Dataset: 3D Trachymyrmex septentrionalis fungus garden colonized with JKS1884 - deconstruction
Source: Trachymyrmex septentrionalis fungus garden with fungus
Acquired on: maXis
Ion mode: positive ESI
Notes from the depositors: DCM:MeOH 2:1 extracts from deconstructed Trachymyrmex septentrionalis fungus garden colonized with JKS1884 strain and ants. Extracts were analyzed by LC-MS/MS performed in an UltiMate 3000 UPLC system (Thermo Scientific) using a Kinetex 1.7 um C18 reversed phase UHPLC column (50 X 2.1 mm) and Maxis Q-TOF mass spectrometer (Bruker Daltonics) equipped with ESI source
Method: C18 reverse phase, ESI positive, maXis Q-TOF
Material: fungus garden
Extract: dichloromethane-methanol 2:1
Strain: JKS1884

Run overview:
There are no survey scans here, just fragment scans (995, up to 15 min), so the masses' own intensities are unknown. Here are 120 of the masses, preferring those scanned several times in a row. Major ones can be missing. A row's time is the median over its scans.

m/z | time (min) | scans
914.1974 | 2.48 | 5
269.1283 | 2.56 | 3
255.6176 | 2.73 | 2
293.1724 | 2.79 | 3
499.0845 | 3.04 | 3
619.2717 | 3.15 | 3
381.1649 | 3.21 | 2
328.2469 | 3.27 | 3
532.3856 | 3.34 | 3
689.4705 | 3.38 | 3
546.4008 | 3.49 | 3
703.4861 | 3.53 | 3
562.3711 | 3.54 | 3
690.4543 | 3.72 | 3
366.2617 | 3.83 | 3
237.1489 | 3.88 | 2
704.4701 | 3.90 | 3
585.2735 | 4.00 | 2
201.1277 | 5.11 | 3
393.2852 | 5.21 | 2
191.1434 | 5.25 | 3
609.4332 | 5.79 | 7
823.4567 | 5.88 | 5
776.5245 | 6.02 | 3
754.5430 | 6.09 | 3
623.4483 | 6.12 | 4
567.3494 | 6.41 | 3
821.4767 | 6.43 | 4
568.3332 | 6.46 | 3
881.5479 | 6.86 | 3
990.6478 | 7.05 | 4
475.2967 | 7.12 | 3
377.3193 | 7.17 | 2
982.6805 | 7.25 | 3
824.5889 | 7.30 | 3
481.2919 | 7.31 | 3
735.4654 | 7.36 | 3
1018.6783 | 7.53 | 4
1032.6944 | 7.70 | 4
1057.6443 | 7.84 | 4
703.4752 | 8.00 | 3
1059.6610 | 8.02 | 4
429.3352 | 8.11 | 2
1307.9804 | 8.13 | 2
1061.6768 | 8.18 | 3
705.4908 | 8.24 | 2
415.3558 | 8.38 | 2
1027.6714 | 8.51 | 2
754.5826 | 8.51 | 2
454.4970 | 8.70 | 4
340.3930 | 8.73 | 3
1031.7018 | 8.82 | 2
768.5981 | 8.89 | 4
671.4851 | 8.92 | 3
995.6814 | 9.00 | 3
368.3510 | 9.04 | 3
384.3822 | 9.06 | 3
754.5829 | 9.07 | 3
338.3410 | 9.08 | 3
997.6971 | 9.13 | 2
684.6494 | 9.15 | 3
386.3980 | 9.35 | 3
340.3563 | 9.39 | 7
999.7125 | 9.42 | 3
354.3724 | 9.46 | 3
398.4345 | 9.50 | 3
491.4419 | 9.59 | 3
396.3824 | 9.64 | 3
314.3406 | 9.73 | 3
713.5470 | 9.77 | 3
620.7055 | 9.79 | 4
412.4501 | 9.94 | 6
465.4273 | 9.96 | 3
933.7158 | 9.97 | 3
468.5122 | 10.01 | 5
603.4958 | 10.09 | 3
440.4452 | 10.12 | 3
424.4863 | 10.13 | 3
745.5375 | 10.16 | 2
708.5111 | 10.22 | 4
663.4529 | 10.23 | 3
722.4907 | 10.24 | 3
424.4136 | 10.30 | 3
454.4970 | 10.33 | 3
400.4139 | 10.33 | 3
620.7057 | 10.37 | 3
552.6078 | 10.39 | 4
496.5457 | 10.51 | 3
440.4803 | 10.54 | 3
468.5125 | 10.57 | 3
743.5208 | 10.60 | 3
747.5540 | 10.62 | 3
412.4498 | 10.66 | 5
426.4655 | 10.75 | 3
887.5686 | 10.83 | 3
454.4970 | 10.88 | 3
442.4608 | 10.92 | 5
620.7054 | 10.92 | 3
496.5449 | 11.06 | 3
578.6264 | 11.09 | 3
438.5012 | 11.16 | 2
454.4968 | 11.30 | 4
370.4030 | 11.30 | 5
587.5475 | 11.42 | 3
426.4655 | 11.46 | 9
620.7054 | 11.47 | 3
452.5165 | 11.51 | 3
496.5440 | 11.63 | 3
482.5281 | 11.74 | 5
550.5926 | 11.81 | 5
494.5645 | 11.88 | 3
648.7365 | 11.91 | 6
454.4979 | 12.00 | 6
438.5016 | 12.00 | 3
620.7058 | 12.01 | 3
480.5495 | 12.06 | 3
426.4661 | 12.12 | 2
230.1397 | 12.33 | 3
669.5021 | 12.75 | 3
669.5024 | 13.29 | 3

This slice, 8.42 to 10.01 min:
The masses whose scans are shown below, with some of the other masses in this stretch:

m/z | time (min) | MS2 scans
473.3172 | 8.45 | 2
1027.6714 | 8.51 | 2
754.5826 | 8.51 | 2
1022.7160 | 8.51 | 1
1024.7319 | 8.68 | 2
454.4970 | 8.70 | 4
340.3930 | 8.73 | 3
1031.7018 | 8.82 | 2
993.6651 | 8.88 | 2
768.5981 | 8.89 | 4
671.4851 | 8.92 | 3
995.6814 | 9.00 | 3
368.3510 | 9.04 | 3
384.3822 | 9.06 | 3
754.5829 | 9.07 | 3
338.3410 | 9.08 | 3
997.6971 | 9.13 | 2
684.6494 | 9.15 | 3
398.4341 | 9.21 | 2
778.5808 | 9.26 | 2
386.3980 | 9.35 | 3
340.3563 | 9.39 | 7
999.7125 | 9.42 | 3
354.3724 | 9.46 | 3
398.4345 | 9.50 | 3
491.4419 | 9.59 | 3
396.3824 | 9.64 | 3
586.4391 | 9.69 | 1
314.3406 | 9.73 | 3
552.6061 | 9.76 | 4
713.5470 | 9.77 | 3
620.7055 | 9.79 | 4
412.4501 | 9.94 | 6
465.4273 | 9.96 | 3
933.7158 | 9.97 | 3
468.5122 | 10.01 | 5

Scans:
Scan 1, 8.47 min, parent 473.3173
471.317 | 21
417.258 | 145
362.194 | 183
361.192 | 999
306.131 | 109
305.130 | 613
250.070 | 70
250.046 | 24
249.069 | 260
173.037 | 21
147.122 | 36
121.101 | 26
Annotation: Ion C29H46O3P+, likely [M+H]+ of C29H45O3P; structure open. Estimated probability 0.93.
Possible structures for C29H45O3P [M+H]+ (probability):
- 0.25 CC(C)(C)c1ccc(OP(C)(=O)Oc2ccc(C(C)(C)C)cc2C(C)(C)C)c(C(C)(C)C)c1
- 0.14 bis(2,4-ditert-butylphenyl) methyl phosphite, COP(Oc1ccc(C(C)(C)C)cc1C(C)(C)C)Oc1ccc(C(C)(C)C)cc1C(C)(C)C
- 0.11 Cc1cc(C(C)(C)C)c(OP(O)Oc2ccc(C(C)(C)C)cc2C(C)(C)C)c(C(C)(C)C)c1
- 0.50 something else
Fragment ions:
- m/z 417.258 C25H38O3P+ (loss of C4H8)
- m/z 361.192 C21H30O3P+
- m/z 305.130 C17H22O3P+
- m/z 249.069 C13H14O3P+

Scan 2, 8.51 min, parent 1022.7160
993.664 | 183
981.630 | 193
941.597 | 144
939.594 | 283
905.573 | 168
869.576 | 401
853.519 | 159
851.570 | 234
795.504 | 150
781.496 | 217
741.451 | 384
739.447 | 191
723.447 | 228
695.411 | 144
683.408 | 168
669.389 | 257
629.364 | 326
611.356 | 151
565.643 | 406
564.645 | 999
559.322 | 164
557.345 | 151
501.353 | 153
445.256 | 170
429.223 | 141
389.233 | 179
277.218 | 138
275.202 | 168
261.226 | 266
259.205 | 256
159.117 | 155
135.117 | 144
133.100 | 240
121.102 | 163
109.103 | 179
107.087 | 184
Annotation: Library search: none. No formula scored well. By mass alone: 159.117 C12H15+, 135.117 C10H15+, 121.102 C9H13+.

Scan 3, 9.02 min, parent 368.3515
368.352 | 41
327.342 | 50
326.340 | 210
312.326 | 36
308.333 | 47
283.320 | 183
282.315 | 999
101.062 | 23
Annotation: Ion formula C23H46NO2+; adduct and structure open. Estimated probability 0.99.
Fragment ions:
- m/z 368.352 C23H46NO2+ (precursor)
- m/z 308.333 C21H42N+ (loss of C2H4O2)
- m/z 282.315 C19H40N+ (loss of C4H6O2)

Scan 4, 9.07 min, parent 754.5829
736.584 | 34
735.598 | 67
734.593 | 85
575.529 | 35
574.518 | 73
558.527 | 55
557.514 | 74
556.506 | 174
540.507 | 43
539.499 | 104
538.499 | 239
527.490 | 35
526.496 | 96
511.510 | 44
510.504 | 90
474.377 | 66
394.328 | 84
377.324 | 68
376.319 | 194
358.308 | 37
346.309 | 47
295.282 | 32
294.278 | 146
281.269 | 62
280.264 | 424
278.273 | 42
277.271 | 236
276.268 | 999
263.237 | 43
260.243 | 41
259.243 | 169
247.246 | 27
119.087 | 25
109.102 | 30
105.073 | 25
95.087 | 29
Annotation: Ion C43H80NO9+, likely [M+H]+ of C43H79NO9; structure open. Estimated probability 0.99.
Fragment ions:
- m/z 558.527 C37H68NO2+
- m/z 557.514 C34H69O5+
- m/z 511.510 C33H67O3+
- m/z 510.504 C36H64N+
- m/z 346.309 C23H40NO+
- m/z 294.278 C19H36NO+
- m/z 280.264 C18H34NO+
- m/z 276.268 C19H34N+
- m/z 263.237 C18H31O+
- m/z 259.243 C19H31+

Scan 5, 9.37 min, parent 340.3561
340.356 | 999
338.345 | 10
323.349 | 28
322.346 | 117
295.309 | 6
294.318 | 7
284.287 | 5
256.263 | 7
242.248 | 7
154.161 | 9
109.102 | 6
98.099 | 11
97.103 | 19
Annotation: Ion C22H46NO+, likely [M+H]+ of C22H45NO; structure open. Estimated probability 0.90.
Possible structures for C22H45NO [M+H]+ (probability):
- 0.28 2-[[(Z)-icos-11-enyl]amino]ethanol, CCCCCCCCC=CCCCCCCCCCCNCCO
- 0.06 3-(nonadec-1-enylamino)propan-1-ol, CCCCCCCCCCCCCCCCCC=CNCCCO
- 0.03 CCCCCCCCCCCCCCCCC1CCC(O)C(C)N1 (in silico)
- 0.63 something else
Fragment ions:
- m/z 340.356 C22H46NO+ (precursor)
- m/z 322.346 C22H44N+ (loss of H2O)
- m/z 256.263 C16H34NO+ (loss of C6H12)
- m/z 242.248 C15H32NO+ (loss of C7H14)
- m/z 109.102 C8H13+

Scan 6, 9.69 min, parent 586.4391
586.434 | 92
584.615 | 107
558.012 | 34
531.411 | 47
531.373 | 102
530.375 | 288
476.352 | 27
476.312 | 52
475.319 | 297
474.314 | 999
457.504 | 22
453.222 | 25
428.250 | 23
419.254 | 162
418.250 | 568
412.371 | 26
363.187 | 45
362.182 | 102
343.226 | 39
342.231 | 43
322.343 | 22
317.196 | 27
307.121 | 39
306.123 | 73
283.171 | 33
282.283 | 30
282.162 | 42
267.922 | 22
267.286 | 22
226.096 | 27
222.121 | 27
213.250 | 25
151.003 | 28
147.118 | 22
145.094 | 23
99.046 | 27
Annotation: Ion C36H61NO3P+, likely [M+H]+ of C36H60NO3P; structure open. Estimated probability 0.80.
Possible structures for C36H60NO3P [M+H]+ (probability):
- 0.11 CCCCN(CCCC)P(=O)(Oc1ccc(C(C)(C)C)cc1C(C)(C)C)Oc1ccc(C(C)(C)C)cc1C(C)(C)C (in silico)
- 0.03 CC(C)(C)c1cc(C(C)(C)C)c(OP(N)(=O)Oc2c(C(C)(C)C)cc(C(C)(C)C)cc2C(C)(C)C)c(C(C)(C)C)c1 (in silico)
- 0.86 something else
Fragment ions:
- m/z 586.434 C36H61NO3P+ (precursor)
- m/z 530.375 C32H53NO3P+ (loss of C4H8)
- m/z 474.314 C28H45NO3P+
- m/z 418.250 C24H37NO3P+

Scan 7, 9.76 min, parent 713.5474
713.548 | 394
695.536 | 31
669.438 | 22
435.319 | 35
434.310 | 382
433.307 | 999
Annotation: Tentative composition C46H74NaO4+. Estimated probability 0.63.
Fragment ions:
- m/z 713.548 C46H74NaO4+ (precursor)
- m/z 433.307 C28H42NaO2+

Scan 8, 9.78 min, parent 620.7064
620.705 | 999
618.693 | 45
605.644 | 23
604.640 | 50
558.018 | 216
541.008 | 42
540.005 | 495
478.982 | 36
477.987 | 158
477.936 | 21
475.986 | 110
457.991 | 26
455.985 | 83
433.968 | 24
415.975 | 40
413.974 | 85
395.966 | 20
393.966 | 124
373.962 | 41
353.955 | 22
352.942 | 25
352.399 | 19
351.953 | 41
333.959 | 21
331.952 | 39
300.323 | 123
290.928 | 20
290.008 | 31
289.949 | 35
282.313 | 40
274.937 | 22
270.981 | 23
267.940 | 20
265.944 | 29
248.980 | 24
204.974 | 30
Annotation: Reads as inorganic or metal-containing ion. Estimated probability 0.80.

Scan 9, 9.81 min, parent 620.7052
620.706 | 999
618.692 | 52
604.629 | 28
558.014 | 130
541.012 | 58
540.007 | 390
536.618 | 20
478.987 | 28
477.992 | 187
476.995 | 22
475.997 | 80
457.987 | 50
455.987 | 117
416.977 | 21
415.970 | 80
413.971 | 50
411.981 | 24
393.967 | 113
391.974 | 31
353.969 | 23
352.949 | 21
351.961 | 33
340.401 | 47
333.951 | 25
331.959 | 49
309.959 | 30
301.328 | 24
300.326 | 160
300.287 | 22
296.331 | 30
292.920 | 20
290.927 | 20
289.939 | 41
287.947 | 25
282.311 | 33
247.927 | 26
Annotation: Reads as inorganic or metal-containing ion. Estimated probability 0.80.

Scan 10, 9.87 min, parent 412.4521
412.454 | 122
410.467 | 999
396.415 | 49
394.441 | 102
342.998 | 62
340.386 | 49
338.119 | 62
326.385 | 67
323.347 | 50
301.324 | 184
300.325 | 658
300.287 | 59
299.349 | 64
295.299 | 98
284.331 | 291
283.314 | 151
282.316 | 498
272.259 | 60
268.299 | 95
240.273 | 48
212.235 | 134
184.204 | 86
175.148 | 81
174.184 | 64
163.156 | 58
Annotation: Tentative composition C27H58NO+. This scan alone may not settle the call. Estimated probability 0.73.
Fragment ions:
- m/z 412.454 C27H58NO+ (precursor)
- m/z 394.441 C27H56N+ (loss of H2O)
- m/z 300.325 C19H42NO+
- m/z 284.331 C19H42N+
- m/z 282.316 C19H40N+
- m/z 268.299 C18H38N+

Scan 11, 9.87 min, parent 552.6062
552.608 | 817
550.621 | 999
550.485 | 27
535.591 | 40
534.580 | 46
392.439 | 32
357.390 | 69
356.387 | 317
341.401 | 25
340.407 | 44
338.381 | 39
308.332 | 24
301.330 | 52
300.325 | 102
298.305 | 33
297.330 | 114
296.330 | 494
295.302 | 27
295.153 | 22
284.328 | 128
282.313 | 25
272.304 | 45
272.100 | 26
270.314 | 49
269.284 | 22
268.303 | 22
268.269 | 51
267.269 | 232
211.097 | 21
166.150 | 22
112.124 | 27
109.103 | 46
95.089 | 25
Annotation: Tentative composition C37H78NO+.

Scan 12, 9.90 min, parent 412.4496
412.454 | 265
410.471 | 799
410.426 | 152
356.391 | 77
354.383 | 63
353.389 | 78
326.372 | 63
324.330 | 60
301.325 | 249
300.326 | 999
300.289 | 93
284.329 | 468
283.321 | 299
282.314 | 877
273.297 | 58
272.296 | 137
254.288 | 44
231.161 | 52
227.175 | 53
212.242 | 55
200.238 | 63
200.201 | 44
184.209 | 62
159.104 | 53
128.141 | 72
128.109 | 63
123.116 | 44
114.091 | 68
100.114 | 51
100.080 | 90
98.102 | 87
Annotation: Ion formula C27H58NO+; adduct and structure open. This scan alone may not settle the call.

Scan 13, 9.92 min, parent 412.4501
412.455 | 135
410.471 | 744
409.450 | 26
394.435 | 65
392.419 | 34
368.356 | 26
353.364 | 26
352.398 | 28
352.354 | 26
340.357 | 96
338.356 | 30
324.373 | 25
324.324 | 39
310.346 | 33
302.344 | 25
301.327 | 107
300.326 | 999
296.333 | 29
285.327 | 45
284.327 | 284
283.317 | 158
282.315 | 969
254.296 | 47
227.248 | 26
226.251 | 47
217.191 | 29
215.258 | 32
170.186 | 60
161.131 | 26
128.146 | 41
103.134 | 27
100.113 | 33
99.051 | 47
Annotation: Ion C27H58NO+, likely [M]+ of C27H58NO; structure open. This scan alone may not settle the call. Estimated probability 0.84.
Fragment ions:
- m/z 412.455 C27H58NO+ (precursor)
- m/z 340.357 C22H46NO+ (loss of C5H12)
- m/z 300.326 C19H42NO+
- m/z 282.315 C19H40N+

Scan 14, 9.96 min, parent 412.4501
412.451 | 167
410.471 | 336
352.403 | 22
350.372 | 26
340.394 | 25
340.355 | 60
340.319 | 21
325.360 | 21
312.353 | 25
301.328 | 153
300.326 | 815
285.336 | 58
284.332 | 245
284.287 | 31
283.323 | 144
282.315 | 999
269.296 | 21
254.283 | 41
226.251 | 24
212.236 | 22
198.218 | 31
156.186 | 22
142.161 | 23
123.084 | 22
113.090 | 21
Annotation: Tentative composition C27H58NO+. Estimated probability 0.74.
Fragment ions:
- m/z 412.451 C27H58NO+ (precursor)
- m/z 300.326 C19H42NO+
- m/z 284.332 C19H42N+
- m/z 282.315 C19H40N+
- m/z 254.283 C17H36N+

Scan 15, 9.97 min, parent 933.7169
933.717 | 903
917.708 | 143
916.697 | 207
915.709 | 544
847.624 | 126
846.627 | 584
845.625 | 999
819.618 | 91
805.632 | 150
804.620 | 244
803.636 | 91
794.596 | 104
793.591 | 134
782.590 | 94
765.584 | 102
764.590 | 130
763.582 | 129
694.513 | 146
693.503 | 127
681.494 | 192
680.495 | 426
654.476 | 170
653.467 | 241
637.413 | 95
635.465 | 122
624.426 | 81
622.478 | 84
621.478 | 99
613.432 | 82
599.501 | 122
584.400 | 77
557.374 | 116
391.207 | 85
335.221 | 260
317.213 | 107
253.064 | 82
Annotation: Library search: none. No formula scored well. Losses from the precursor: NH3 to 916.697, H2O to 915.709.

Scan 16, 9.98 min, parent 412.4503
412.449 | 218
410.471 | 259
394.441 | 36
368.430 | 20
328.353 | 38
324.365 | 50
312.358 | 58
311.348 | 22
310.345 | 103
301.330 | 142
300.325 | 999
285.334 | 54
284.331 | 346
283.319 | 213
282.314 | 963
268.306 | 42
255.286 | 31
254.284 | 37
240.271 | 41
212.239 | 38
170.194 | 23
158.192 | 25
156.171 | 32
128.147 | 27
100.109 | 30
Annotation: Ion formula C27H58NO+; adduct and structure open. This scan alone may not settle the call.

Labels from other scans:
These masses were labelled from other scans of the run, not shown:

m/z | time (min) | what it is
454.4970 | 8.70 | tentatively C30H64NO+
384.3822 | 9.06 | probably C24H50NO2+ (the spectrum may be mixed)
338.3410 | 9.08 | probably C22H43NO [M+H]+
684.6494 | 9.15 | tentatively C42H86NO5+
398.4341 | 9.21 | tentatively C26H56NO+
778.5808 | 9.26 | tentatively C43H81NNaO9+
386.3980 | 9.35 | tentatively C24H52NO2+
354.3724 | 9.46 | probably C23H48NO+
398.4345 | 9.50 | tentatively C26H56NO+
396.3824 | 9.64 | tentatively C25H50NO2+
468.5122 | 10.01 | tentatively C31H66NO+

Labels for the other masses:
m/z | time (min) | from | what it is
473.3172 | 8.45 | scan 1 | probably C29H45O3P [M+H]+
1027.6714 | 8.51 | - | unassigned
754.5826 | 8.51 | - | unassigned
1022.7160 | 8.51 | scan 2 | unassigned
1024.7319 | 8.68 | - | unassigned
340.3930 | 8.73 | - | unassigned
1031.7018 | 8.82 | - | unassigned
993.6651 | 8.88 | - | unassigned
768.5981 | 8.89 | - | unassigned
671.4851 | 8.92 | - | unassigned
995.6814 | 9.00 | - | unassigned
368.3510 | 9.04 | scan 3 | C23H46NO2+
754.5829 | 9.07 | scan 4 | probably C43H79NO9 [M+H]+
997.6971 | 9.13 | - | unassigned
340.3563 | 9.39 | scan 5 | probably C22H45NO [M+H]+
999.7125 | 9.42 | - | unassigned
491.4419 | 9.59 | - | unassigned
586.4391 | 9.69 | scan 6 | probably C36H60NO3P [M+H]+
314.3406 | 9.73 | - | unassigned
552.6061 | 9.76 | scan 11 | tentatively C37H78NO+
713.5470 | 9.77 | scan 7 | tentatively C46H74NaO4+
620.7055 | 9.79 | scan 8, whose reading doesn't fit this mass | unassigned
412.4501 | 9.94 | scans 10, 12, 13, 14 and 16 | probably C27H58NO [M]+
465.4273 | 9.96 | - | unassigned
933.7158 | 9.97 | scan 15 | unassigned